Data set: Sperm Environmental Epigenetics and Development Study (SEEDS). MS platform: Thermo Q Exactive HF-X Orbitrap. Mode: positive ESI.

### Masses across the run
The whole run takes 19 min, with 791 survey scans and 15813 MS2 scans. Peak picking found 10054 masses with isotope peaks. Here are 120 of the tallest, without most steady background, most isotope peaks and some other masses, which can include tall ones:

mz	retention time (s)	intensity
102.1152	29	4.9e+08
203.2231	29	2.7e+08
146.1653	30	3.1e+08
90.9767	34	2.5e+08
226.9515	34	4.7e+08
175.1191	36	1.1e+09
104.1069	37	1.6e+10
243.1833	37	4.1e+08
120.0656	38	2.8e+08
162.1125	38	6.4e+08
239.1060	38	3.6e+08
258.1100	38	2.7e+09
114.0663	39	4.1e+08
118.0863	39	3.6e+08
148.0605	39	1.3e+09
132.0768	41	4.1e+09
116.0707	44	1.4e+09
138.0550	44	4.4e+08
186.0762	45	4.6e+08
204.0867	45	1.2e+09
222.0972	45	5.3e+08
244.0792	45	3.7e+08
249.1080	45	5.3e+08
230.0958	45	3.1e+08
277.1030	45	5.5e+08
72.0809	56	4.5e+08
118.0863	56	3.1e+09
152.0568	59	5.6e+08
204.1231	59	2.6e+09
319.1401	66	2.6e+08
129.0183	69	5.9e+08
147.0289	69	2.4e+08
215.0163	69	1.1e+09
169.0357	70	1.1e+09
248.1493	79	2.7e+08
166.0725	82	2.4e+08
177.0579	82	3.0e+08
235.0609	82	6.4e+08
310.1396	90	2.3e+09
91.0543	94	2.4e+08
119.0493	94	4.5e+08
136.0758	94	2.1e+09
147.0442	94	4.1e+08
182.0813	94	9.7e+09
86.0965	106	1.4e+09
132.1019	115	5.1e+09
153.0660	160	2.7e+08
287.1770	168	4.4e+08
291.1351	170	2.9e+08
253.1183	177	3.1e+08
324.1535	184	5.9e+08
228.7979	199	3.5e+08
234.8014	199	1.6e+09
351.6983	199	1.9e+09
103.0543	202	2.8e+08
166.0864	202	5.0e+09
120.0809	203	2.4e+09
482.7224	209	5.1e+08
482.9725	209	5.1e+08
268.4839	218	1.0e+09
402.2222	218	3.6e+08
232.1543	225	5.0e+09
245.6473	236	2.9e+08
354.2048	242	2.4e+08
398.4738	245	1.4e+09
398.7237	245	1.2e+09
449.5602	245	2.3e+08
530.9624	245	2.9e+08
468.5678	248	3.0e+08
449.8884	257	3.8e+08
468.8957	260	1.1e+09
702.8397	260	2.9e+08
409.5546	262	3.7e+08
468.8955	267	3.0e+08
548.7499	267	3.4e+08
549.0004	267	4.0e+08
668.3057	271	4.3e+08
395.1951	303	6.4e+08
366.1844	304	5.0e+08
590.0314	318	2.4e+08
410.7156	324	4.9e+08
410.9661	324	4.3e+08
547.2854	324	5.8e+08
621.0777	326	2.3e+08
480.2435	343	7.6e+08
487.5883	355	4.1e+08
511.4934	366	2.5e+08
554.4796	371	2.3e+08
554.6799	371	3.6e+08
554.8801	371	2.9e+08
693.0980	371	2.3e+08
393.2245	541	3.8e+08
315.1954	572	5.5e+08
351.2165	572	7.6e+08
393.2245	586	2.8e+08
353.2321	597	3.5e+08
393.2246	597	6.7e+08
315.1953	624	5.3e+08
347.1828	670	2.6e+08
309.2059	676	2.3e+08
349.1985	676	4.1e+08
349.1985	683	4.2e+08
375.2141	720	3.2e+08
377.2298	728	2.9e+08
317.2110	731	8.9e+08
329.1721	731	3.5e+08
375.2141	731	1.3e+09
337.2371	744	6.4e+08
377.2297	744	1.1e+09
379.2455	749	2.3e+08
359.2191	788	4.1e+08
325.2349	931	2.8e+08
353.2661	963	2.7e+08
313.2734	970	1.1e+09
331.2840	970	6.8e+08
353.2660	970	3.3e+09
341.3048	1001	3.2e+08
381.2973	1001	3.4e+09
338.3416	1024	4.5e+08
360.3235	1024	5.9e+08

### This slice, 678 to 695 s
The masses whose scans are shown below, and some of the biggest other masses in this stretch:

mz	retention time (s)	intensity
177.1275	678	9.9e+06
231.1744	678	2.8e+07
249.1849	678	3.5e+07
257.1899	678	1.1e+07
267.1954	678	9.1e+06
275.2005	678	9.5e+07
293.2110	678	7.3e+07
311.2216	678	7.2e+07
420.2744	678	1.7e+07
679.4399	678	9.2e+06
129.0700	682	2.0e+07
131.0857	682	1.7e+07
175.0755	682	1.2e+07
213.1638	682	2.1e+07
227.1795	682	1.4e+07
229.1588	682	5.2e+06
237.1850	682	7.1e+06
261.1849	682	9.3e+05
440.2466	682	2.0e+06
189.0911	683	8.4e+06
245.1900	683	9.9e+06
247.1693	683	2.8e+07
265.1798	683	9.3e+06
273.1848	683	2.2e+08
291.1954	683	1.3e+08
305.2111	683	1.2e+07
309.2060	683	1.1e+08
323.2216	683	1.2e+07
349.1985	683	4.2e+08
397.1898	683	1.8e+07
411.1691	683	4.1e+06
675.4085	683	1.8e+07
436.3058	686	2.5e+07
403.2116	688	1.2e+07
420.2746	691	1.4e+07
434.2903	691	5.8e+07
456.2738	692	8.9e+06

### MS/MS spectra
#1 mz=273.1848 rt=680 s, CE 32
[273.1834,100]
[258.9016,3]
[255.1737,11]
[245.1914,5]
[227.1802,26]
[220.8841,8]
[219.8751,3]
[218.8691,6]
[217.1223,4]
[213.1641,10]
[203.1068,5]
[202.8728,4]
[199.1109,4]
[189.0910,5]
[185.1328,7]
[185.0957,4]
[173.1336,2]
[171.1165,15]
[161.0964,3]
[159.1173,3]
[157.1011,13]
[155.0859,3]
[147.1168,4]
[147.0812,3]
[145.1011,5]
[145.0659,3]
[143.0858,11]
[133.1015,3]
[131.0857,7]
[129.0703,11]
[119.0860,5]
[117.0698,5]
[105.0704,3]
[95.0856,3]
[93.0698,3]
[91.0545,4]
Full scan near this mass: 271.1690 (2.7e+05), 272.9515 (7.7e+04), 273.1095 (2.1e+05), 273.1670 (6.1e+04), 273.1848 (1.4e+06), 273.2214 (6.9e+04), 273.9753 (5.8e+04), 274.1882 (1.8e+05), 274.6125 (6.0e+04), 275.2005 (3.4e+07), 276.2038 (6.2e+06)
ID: Precursor loses H2O to 255.1737, CH2O2 to 227.1802, C4H8 to 217.1223, C2H4O2 to 213.1641. Formula candidates: C18H25O2+, score 0.95. Under C18H25O2+: fragment formulas: 255.1737 C18H23O+, 227.1802 C17H23+, 217.1223 C14H17O2+, 213.1641 C16H21+, 203.1068 C13H15O2+, 189.0910 C12H13O2+, 185.1328 C14H17+, 185.0957 C13H13O+, 173.1336 C13H17+, 171.1165 C13H15+, 161.0964 C11H13O+, 159.1173 C12H15+, 157.1011 C12H13+, 155.0859 C12H11+, 147.1168 C11H15+, 147.0812 C10H11O+, 145.1011 C11H13+, 145.0659 C10H9O+, 143.0858 C11H11+, 133.1015 C10H13+, 131.0857 C10H11+, 129.0703 C10H9+, 119.0860 C9H11+, 117.0698 C9H9+, 105.0704 C8H9+, 95.0856 C7H11+, 93.0698 C7H9+, 91.0545 C7H7+.

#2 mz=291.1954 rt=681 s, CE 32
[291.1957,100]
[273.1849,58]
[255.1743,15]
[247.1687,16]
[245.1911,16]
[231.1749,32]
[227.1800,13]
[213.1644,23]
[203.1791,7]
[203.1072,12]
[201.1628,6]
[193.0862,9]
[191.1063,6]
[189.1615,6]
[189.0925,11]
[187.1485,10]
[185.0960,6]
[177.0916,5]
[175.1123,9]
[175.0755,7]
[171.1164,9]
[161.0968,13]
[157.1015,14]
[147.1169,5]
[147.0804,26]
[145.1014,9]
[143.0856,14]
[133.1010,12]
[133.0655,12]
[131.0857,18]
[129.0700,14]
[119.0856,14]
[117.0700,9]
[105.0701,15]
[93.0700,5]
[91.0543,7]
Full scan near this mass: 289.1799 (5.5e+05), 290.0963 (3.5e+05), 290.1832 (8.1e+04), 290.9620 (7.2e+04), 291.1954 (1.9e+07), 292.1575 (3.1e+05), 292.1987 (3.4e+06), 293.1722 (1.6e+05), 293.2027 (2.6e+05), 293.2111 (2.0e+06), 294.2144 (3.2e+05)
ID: Composition C18H27O3+; not identified further. (p = 1.00).
Peak formulas, by exact mass: m/z 91.0543 C7H7+; m/z 93.0700 C7H9+; m/z 105.0701 C8H9+; m/z 117.0700 C9H9+; m/z 119.0856 C9H11+; m/z 129.0700 C10H9+; m/z 131.0857 C10H11+; m/z 133.0655 C9H9O+; m/z 133.1010 C10H13+; m/z 143.0856 C11H11+; m/z 145.1014 C11H13+; m/z 147.0804 C10H11O+; m/z 147.1169 C11H15+; m/z 157.1015 C12H13+; m/z 161.0968 C11H13O+; m/z 171.1164 C13H15+; m/z 175.0755 C11H11O2+; m/z 175.1123 C12H15O+; m/z 177.0916 C11H13O2+; m/z 187.1485 C14H19+; m/z 191.1063 C12H15O2+; m/z 193.0862 C11H13O3+ loss of C7H14; m/z 203.1072 C13H15O2+ loss of C5H12O; m/z 203.1791 C15H23+ loss of C3H4O3; m/z 213.1644 C16H21+ loss of C2H6O3; m/z 227.1800 C17H23+ loss of CH2O2 + H2O; m/z 231.1749 C16H23O+ loss of C2H4O2; m/z 245.1911 C17H25O+ loss of CH2O2; m/z 247.1687 C16H23O2+ loss of C2H4O; m/z 255.1743 C18H23O+ loss of 2 H2O; m/z 273.1849 C18H25O2+ loss of H2O; m/z 291.1957 precursor

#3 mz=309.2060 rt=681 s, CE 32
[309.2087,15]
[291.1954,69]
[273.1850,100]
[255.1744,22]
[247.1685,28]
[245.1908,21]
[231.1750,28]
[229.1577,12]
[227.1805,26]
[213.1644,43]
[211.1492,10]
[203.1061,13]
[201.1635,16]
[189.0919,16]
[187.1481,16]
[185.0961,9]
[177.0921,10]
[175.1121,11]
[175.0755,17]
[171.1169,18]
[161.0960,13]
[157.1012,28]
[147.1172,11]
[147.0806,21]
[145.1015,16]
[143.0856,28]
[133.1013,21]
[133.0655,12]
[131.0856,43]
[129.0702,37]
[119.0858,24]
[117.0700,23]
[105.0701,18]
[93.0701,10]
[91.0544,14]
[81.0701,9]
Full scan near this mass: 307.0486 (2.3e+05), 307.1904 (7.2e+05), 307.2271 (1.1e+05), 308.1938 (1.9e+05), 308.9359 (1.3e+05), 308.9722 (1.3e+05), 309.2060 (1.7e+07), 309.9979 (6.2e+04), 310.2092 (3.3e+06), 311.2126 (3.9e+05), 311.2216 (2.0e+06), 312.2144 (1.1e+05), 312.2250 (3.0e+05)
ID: [M+H-H2O]+ of C18H30O5, probably 2,3-dinor-15-F2t-IsoP, CCCCCC(O)C=CC1C(O)CC(O)C1CC=CCC(=O)O. (p = 0.76).
Ranked candidates for C18H30O5 [M+H-H2O]+: 2,3-dinor-15-F2t-IsoP, CCCCCC(O)C=CC1C(O)CC(O)C1CC=CCC(=O)O 0.76; other 0.24
Peak formulas, by exact mass: m/z 81.0701 C6H9+; m/z 91.0544 C7H7+; m/z 93.0701 C7H9+; m/z 105.0701 C8H9+; m/z 117.0700 C9H9+; m/z 119.0858 C9H11+; m/z 129.0702 C10H9+; m/z 131.0856 C10H11+; m/z 133.0655 C9H9O+; m/z 133.1013 C10H13+; m/z 143.0856 C11H11+; m/z 145.1015 C11H13+; m/z 147.0806 C10H11O+; m/z 147.1172 C11H15+; m/z 157.1012 C12H13+; m/z 161.0960 C11H13O+; m/z 175.1121 C12H15O+; m/z 177.0921 C11H13O2+; m/z 187.1481 C14H19+; m/z 201.1635 C15H21+; m/z 211.1492 C16H19+; m/z 213.1644 C16H21+; m/z 227.1805 C17H23+; m/z 231.1750 C16H23O+ loss of C2H6O3; m/z 245.1908 C17H25O+ loss of CH2O2 + H2O; m/z 255.1744 C18H23O+ loss of 3 H2O; m/z 273.1850 C18H25O2+ loss of 2 H2O; m/z 291.1954 C18H27O3+ loss of H2O; m/z 309.2087 precursor

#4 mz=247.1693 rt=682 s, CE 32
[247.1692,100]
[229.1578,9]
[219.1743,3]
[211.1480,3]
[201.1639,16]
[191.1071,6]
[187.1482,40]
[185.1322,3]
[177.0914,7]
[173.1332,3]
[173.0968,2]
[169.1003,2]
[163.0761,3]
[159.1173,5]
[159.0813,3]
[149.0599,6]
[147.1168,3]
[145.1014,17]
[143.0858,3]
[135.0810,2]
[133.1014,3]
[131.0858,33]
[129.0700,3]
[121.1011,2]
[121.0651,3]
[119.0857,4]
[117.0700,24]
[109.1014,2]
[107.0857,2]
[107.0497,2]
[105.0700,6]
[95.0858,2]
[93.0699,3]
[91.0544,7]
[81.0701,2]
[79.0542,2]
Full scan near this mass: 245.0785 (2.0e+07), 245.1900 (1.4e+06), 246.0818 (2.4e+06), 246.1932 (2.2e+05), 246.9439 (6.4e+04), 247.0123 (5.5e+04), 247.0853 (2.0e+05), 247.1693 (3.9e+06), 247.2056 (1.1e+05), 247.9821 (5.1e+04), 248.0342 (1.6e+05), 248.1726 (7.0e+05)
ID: Comes out with scan 2, which has this ion among its fragments, so it may be a piece broken off in the ion source. Without that clue: Composition C16H23O2+; not identified further. (p = 1.00).
Peak formulas, by exact mass: m/z 79.0542 C6H7+; m/z 81.0701 C6H9+; m/z 91.0544 C7H7+; m/z 93.0699 C7H9+; m/z 95.0858 C7H11+; m/z 105.0700 C8H9+; m/z 107.0497 C7H7O+; m/z 107.0857 C8H11+; m/z 109.1014 C8H13+; m/z 117.0700 C9H9+; m/z 119.0857 C9H11+; m/z 121.0651 C8H9O+; m/z 121.1011 C9H13+; m/z 129.0700 C10H9+; m/z 131.0858 C10H11+; m/z 133.1014 C10H13+; m/z 135.0810 C9H11O+; m/z 143.0858 C11H11+; m/z 145.1014 C11H13+; m/z 147.1168 C11H15+; m/z 149.0599 C9H9O2+ loss of C7H14; m/z 159.0813 C11H11O+ loss of C5H12O; m/z 159.1173 C12H15+ loss of C4H8O2; m/z 163.0761 C10H11O2+ loss of C6H12; m/z 173.0968 C12H13O+ loss of C4H10O; m/z 173.1332 C13H17+ loss of C3H6O2; m/z 177.0914 C11H13O2+ loss of C5H10; m/z 185.1322 C14H17+ loss of C2H6O2; m/z 187.1482 C14H19+ loss of C2H4O2; m/z 191.1071 C12H15O2+ loss of C4H8; m/z 201.1639 C15H21+ loss of CH2O2; m/z 211.1480 C16H19+ loss of 2 H2O; m/z 219.1743 C15H23O+ loss of CO; m/z 247.1692 precursor

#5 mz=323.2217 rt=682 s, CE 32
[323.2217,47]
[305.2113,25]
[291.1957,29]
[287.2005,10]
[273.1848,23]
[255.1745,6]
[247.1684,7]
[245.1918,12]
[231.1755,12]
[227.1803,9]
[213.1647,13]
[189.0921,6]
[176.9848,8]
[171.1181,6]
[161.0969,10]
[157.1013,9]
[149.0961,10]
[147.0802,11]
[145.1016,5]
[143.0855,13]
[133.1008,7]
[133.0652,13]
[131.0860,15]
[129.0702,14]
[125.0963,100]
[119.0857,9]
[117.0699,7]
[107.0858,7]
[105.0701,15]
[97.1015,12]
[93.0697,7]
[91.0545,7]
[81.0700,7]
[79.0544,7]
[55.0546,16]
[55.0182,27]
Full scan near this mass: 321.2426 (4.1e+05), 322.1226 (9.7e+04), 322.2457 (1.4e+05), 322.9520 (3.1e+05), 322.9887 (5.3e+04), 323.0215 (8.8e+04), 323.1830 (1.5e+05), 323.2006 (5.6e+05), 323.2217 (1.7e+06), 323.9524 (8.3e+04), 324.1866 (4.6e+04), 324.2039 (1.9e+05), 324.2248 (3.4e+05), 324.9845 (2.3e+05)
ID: Composition C19H31O4+; not identified further. (p = 0.93).
Peak formulas, by exact mass: m/z 55.0182 C3H3O+; m/z 55.0546 C4H7+; m/z 79.0544 C6H7+; m/z 81.0700 C6H9+; m/z 91.0545 C7H7+; m/z 93.0697 C7H9+; m/z 97.1015 C7H13+; m/z 105.0701 C8H9+; m/z 107.0858 C8H11+; m/z 117.0699 C9H9+; m/z 119.0857 C9H11+; m/z 125.0963 C8H13O+; m/z 129.0702 C10H9+; m/z 131.0860 C10H11+; m/z 133.0652 C9H9O+; m/z 133.1008 C10H13+; m/z 143.0855 C11H11+; m/z 145.1016 C11H13+; m/z 147.0802 C10H11O+; m/z 149.0961 C10H13O+; m/z 157.1013 C12H13+; m/z 161.0969 C11H13O+; m/z 213.1647 C16H21+; m/z 227.1803 C17H23+; m/z 231.1755 C16H23O+ loss of C3H8O3; m/z 255.1745 C18H23O+; m/z 273.1848 C18H25O2+; m/z 287.2005 C19H27O2+ loss of 2 H2O; m/z 291.1957 C18H27O3+ loss of CH4O; m/z 305.2113 C19H29O3+ loss of H2O; m/z 323.2217 precursor

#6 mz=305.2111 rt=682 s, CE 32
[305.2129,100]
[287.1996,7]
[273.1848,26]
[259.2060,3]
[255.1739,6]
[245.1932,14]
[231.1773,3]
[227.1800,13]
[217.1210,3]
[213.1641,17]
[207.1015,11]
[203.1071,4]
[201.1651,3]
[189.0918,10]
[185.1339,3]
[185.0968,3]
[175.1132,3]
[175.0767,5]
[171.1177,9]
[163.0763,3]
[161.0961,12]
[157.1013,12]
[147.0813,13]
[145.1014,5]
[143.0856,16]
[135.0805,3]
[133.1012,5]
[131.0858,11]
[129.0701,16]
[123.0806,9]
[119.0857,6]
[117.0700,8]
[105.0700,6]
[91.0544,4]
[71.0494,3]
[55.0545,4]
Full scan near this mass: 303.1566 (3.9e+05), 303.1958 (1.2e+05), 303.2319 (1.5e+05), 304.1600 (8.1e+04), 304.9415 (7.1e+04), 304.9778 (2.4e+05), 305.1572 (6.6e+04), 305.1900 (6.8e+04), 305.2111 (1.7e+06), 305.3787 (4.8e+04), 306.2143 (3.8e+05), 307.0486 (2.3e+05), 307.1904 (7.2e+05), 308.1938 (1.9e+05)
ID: Composition C19H29O3+; not identified further. (p = 1.00).
Peak formulas, by exact mass: m/z 55.0545 C4H7+; m/z 71.0494 C4H7O+; m/z 91.0544 C7H7+; m/z 105.0700 C8H9+; m/z 117.0700 C9H9+; m/z 119.0857 C9H11+; m/z 123.0806 C8H11O+; m/z 129.0701 C10H9+; m/z 131.0858 C10H11+; m/z 133.1012 C10H13+; m/z 135.0805 C9H11O+; m/z 143.0856 C11H11+; m/z 145.1014 C11H13+; m/z 147.0813 C10H11O+; m/z 157.1013 C12H13+; m/z 161.0961 C11H13O+; m/z 163.0763 C10H11O2+; m/z 171.1177 C13H15+; m/z 189.0918 C12H13O2+; m/z 203.1071 C13H15O2+; m/z 207.1015 C12H15O3+ loss of C7H14; m/z 213.1641 C16H21+ loss of C3H8O3; m/z 227.1800 C17H23+ loss of C2H6O3; m/z 255.1739 C18H23O+; m/z 259.2060 C18H27O+ loss of CH2O2; m/z 273.1848 C18H25O2+ loss of CH4O; m/z 305.2129 precursor

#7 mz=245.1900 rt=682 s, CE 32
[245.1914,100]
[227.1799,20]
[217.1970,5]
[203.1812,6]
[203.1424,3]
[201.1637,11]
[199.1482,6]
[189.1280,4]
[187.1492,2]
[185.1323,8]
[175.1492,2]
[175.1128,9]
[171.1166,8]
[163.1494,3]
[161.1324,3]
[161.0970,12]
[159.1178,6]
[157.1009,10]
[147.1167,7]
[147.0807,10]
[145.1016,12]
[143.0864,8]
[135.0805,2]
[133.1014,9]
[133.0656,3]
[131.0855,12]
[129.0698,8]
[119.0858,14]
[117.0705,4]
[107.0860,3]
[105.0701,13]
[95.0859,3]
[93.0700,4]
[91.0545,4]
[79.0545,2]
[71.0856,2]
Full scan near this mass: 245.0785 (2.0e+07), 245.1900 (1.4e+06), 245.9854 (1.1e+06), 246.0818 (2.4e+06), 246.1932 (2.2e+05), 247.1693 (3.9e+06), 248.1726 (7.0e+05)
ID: Composition C17H25O+; not identified further. (p = 1.00).
Peak formulas, by exact mass: m/z 71.0856 C5H11+; m/z 79.0545 C6H7+; m/z 91.0545 C7H7+; m/z 93.0700 C7H9+; m/z 95.0859 C7H11+; m/z 105.0701 C8H9+; m/z 107.0860 C8H11+; m/z 117.0705 C9H9+; m/z 119.0858 C9H11+; m/z 129.0698 C10H9+; m/z 131.0855 C10H11+; m/z 133.0656 C9H9O+; m/z 133.1014 C10H13+; m/z 135.0805 C9H11O+; m/z 143.0864 C11H11+; m/z 145.1016 C11H13+; m/z 147.0807 C10H11O+ loss of C7H14; m/z 147.1167 C11H15+ loss of C6H10O; m/z 157.1009 C12H13+ loss of C5H12O; m/z 159.1178 C12H15+ loss of C5H10O; m/z 161.0970 C11H13O+ loss of C6H12; m/z 161.1324 C12H17+ loss of C5H8O; m/z 171.1166 C13H15+ loss of C4H10O; m/z 175.1128 C12H15O+ loss of C5H10; m/z 175.1492 C13H19+ loss of C4H6O; m/z 185.1323 C14H17+ loss of C3H8O; m/z 187.1492 C14H19+ loss of C3H6O; m/z 189.1280 C13H17O+ loss of C4H8; m/z 199.1482 C15H19+ loss of C2H6O; m/z 201.1637 C15H21+ loss of C2H4O; m/z 203.1424 C14H19O+ loss of C3H6; m/z 227.1799 C17H23+ loss of H2O; m/z 245.1914 precursor

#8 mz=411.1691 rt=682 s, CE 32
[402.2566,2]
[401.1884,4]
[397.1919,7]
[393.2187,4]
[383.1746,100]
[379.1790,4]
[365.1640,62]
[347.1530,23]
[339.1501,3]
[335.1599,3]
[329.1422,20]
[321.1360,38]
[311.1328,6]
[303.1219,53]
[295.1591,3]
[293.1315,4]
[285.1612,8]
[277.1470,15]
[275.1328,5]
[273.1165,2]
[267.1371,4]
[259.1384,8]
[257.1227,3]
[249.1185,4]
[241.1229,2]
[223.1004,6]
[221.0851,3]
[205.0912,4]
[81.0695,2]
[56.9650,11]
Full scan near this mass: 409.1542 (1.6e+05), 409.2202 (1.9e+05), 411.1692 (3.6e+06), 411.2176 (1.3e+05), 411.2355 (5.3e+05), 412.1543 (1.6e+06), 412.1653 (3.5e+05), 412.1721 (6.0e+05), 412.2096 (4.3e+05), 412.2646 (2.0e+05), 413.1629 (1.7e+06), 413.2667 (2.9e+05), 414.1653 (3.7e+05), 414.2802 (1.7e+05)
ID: Precursor loses CO to 383.1746, CH2O2 to 365.1640, CH2O2 + H2O to 347.1530.

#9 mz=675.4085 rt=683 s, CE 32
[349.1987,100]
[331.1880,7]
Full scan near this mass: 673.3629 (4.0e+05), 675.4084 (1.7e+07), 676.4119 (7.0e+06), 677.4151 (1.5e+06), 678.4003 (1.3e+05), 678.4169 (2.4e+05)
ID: Appears at about the same time as scan 3, and the two masses fit one molecule, C18H30O5, as [M+H-H2O]+ there and [2M+Na]+ here. That would make the ion C36H60NaO10+.
Peak formulas, by exact mass: m/z 331.1880 C18H28NaO4+; m/z 349.1987 C18H30NaO5+

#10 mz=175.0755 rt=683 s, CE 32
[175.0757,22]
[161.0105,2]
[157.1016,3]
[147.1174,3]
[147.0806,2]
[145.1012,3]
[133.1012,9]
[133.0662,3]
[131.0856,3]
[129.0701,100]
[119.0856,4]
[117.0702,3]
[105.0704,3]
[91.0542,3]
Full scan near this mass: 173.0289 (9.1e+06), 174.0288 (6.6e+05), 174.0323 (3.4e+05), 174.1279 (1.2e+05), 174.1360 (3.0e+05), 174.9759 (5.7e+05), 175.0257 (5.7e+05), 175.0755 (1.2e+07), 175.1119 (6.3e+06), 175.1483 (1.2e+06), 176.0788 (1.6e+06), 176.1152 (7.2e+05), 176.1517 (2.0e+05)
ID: Elutes with scan 2, whose fragments include this mass, so it may be a piece broken off in the ion source. Going by this scan only: Composition C11H11O2+; not identified further. (p = 1.00).
Peak formulas, by exact mass: m/z 129.0701 C10H9+ loss of CH2O2; m/z 175.0757 precursor

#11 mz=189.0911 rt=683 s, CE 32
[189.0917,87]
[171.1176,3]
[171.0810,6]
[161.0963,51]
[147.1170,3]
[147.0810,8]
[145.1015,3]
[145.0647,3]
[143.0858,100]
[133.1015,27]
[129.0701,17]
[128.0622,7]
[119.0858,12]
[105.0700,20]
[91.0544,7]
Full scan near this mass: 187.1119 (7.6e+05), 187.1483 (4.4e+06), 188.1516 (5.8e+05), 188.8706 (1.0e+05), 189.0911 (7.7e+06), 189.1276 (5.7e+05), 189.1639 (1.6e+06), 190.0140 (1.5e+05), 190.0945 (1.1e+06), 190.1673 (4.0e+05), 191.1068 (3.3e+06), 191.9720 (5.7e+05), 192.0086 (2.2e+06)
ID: Comes out with scan 6, which has this ion among its fragments, so it may be a piece broken off in the ion source. Going by this scan only: Composition C12H13O2+; not identified further. (p = 1.00).
Peak formulas, by exact mass: m/z 91.0544 C7H7+ loss of C5H6O2; m/z 105.0700 C8H9+ loss of C4H4O2; m/z 119.0858 C9H11+ loss of C3H2O2; m/z 129.0701 C10H9+ loss of C2H4O2; m/z 133.1015 C10H13+ loss of C2O2; m/z 143.0858 C11H11+ loss of CH2O2; m/z 147.0810 C10H11O+ loss of C2H2O; m/z 161.0963 C11H13O+ loss of CO; m/z 171.0810 C12H11O+ loss of H2O; m/z 189.0917 precursor

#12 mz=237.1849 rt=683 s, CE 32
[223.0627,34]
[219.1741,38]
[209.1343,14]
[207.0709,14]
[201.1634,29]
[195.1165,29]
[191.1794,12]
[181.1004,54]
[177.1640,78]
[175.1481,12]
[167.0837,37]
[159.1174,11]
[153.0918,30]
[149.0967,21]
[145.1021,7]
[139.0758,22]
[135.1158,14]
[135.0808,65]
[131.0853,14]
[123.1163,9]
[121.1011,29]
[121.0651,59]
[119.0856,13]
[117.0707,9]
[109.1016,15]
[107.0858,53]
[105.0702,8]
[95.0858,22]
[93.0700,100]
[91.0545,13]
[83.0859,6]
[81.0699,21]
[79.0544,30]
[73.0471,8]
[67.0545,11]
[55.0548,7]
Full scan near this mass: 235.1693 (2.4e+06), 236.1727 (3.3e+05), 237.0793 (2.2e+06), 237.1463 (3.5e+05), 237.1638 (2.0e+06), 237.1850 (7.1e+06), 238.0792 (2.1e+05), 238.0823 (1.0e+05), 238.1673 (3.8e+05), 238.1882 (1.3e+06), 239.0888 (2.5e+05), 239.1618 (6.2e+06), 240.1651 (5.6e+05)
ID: Composition C15H25O2+; not identified further. (p = 1.00).
Peak formulas, by exact mass: m/z 55.0548 C4H7+; m/z 67.0545 C5H7+; m/z 79.0544 C6H7+; m/z 81.0699 C6H9+; m/z 83.0859 C6H11+; m/z 91.0545 C7H7+; m/z 93.0700 C7H9+; m/z 95.0858 C7H11+; m/z 105.0702 C8H9+; m/z 107.0858 C8H11+; m/z 109.1016 C8H13+; m/z 117.0707 C9H9+; m/z 119.0856 C9H11+; m/z 121.0651 C8H9O+; m/z 121.1011 C9H13+; m/z 123.1163 C9H15+; m/z 135.0808 C9H11O+; m/z 139.0758 C8H11O2+ loss of C7H14; m/z 149.0967 C10H13O+ loss of C5H12O; m/z 153.0918 C9H13O2+ loss of C6H12; m/z 159.1174 C12H15+; m/z 175.1481 C13H19+ loss of C2H6O2; m/z 177.1640 C13H21+ loss of C2H4O2; m/z 191.1794 C14H23+ loss of CH2O2; m/z 201.1634 C15H21+ loss of 2 H2O; m/z 219.1741 C15H23O+ loss of H2O

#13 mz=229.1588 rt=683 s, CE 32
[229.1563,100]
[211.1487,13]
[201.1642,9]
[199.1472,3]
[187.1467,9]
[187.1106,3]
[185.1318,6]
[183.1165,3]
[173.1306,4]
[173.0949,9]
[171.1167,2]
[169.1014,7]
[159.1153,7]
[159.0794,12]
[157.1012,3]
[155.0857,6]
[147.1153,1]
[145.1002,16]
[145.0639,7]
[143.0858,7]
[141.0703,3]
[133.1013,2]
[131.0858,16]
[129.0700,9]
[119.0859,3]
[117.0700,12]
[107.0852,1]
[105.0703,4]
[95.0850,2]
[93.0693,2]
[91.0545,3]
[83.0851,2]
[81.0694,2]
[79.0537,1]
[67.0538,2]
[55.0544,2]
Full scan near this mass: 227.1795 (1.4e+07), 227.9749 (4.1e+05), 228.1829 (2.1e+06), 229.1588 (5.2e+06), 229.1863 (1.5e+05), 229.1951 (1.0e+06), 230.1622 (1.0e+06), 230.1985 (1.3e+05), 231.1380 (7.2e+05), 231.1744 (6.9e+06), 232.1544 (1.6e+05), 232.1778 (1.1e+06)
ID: Precursor loses H2O to 211.1487, CO to 201.1642, CH2O to 199.1472, C2H6O to 183.1165. Small ions: 171.1167 C13H15+, 169.1014 C13H13+, 157.1012 C12H13+, 155.0857 C12H11+, 143.0858 C11H11+, 141.0703 C11H9+, 133.1013 C10H13+, 131.0858 C10H11+, 129.0700 C10H9+, 119.0859 C9H11+, 117.0700 C9H9+, 107.0852 C8H11+, 105.0703 C8H9+, 91.0545 C7H7+, 83.0851 C6H11+, 81.0694 C6H9+, 67.0538 C5H7+, 55.0544 C4H7+. Possible markers: 91.0545 (benzyl or tropylium).

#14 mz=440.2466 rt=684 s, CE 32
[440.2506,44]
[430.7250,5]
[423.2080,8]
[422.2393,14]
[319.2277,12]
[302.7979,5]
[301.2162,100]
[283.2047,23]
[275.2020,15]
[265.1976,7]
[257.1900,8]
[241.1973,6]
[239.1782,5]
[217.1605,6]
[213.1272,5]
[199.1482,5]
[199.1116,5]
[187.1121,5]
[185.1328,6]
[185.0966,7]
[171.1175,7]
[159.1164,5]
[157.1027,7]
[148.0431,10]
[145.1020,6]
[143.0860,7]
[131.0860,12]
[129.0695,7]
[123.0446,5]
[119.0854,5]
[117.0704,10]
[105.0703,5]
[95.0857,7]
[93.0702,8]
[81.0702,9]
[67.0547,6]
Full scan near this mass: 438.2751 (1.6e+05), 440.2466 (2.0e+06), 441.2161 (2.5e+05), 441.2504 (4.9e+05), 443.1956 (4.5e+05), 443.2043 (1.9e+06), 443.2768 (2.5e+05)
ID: Composition C23H38NO5S+; not identified further. (p = 0.99).
Peak formulas, by exact mass: m/z 67.0547 C5H7+; m/z 81.0702 C6H9+; m/z 93.0702 C7H9+; m/z 95.0857 C7H11+; m/z 105.0703 C8H9+; m/z 117.0704 C9H9+; m/z 119.0854 C9H11+; m/z 123.0446 C7H7O2+; m/z 129.0695 C10H9+; m/z 131.0860 C10H11+; m/z 143.0860 C11H11+; m/z 145.1020 C11H13+; m/z 148.0431 C5H10NO2S+; m/z 159.1164 C12H15+; m/z 171.1175 C13H15+; m/z 185.0966 C13H13O+; m/z 185.1328 C14H17+; m/z 187.1121 C13H15O+; m/z 199.1116 C14H15O+; m/z 199.1482 C15H19+; m/z 213.1272 C15H17O+; m/z 257.1900 C18H25O+; m/z 301.2162 C20H29O2+; m/z 319.2277 C20H31O3+; m/z 440.2506 precursor

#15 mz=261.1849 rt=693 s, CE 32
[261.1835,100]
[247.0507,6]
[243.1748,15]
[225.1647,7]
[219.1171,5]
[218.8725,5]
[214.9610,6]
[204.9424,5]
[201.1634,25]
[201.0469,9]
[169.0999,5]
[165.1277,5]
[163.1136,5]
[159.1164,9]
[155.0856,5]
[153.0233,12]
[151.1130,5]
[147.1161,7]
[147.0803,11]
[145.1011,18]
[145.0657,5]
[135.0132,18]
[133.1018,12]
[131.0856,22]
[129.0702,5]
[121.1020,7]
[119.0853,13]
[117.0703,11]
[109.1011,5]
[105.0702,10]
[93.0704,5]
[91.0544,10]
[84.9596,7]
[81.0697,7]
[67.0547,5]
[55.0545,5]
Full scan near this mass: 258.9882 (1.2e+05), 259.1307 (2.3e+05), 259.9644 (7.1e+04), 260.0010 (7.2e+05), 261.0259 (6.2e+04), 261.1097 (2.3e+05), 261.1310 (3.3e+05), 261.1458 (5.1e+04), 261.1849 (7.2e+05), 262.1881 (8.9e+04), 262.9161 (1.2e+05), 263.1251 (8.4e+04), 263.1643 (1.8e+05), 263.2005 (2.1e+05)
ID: Precursor loses H2O to 243.1748, 2 H2O to 225.1647, C2H4O2 to 201.1634. Small ions: 165.1277 C11H17O+, 145.1011 C11H13+, 133.1018 C10H13+, 131.0856 C10H11+, 129.0702 C10H9+, 119.0853 C9H11+, 117.0703 C9H9+, 109.1011 C8H13+, 105.0702 C8H9+, 93.0704 C7H9+, 91.0544 C7H7+, 81.0697 C6H9+, 67.0547 C5H7+, 55.0545 C4H7+. Possible markers: 91.0544 (benzyl or tropylium).

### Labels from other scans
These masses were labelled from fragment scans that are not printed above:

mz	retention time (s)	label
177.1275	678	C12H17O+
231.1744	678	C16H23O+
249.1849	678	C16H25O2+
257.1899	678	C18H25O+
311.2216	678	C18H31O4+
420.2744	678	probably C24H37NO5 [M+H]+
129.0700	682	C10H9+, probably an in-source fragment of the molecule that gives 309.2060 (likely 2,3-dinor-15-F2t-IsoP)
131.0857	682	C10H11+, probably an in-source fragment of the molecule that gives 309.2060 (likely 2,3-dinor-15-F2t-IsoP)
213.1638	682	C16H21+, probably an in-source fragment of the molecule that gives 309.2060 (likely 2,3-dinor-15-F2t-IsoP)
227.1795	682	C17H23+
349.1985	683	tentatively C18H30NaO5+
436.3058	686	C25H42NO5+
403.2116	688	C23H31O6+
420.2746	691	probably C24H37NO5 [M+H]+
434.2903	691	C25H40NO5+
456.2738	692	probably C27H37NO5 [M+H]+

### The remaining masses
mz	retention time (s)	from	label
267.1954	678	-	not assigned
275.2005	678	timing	probably [M+H-2H2O]+ of the molecule that gives 311.2216 (C18H30O4)
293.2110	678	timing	probably [M+H-H2O]+ of the molecule that gives 311.2216 (C18H30O4)
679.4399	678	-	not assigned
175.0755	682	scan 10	C11H11O2+
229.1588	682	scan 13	not assigned
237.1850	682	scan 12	C15H25O2+
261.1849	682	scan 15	not assigned
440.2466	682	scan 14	C23H38NO5S+
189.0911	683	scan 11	C12H13O2+
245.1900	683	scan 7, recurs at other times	C17H25O+ (perhaps background, or a peak's tail)
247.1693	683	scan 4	C16H23O2+
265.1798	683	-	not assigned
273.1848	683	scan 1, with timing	probably an in-source fragment of the molecule that gives 309.2060 (likely 2,3-dinor-15-F2t-IsoP)
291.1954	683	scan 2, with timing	probably [M+H-2H2O]+ of the molecule that gives 309.2060 (likely 2,3-dinor-15-F2t-IsoP)
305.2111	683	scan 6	C19H29O3+
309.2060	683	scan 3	likely 2,3-dinor-15-F2t-IsoP, C18H30O5 [M+H-H2O]+
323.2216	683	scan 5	C19H31O4+
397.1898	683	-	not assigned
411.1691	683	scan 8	not assigned
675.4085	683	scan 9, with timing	probably [2M+Na]+ of the molecule that gives 309.2060 (likely 2,3-dinor-15-F2t-IsoP)

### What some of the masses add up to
- At 678 s, 3 masses probably come from one molecule, C18H30O4: 311.2216 [M+H]+, 293.2110 [M+H-H2O]+ and 275.2005 [M+H-2H2O]+.
- At 683 s, 7 masses probably come from one molecule, likely 2,3-dinor-15-F2t-IsoP (C18H30O5): 309.2060 [M+H-H2O]+, 291.1954 [M+H-2H2O]+, 675.4085 [2M+Na]+, 129.0700 fragment, 131.0857 fragment, 213.1638 fragment and 273.1848 fragment.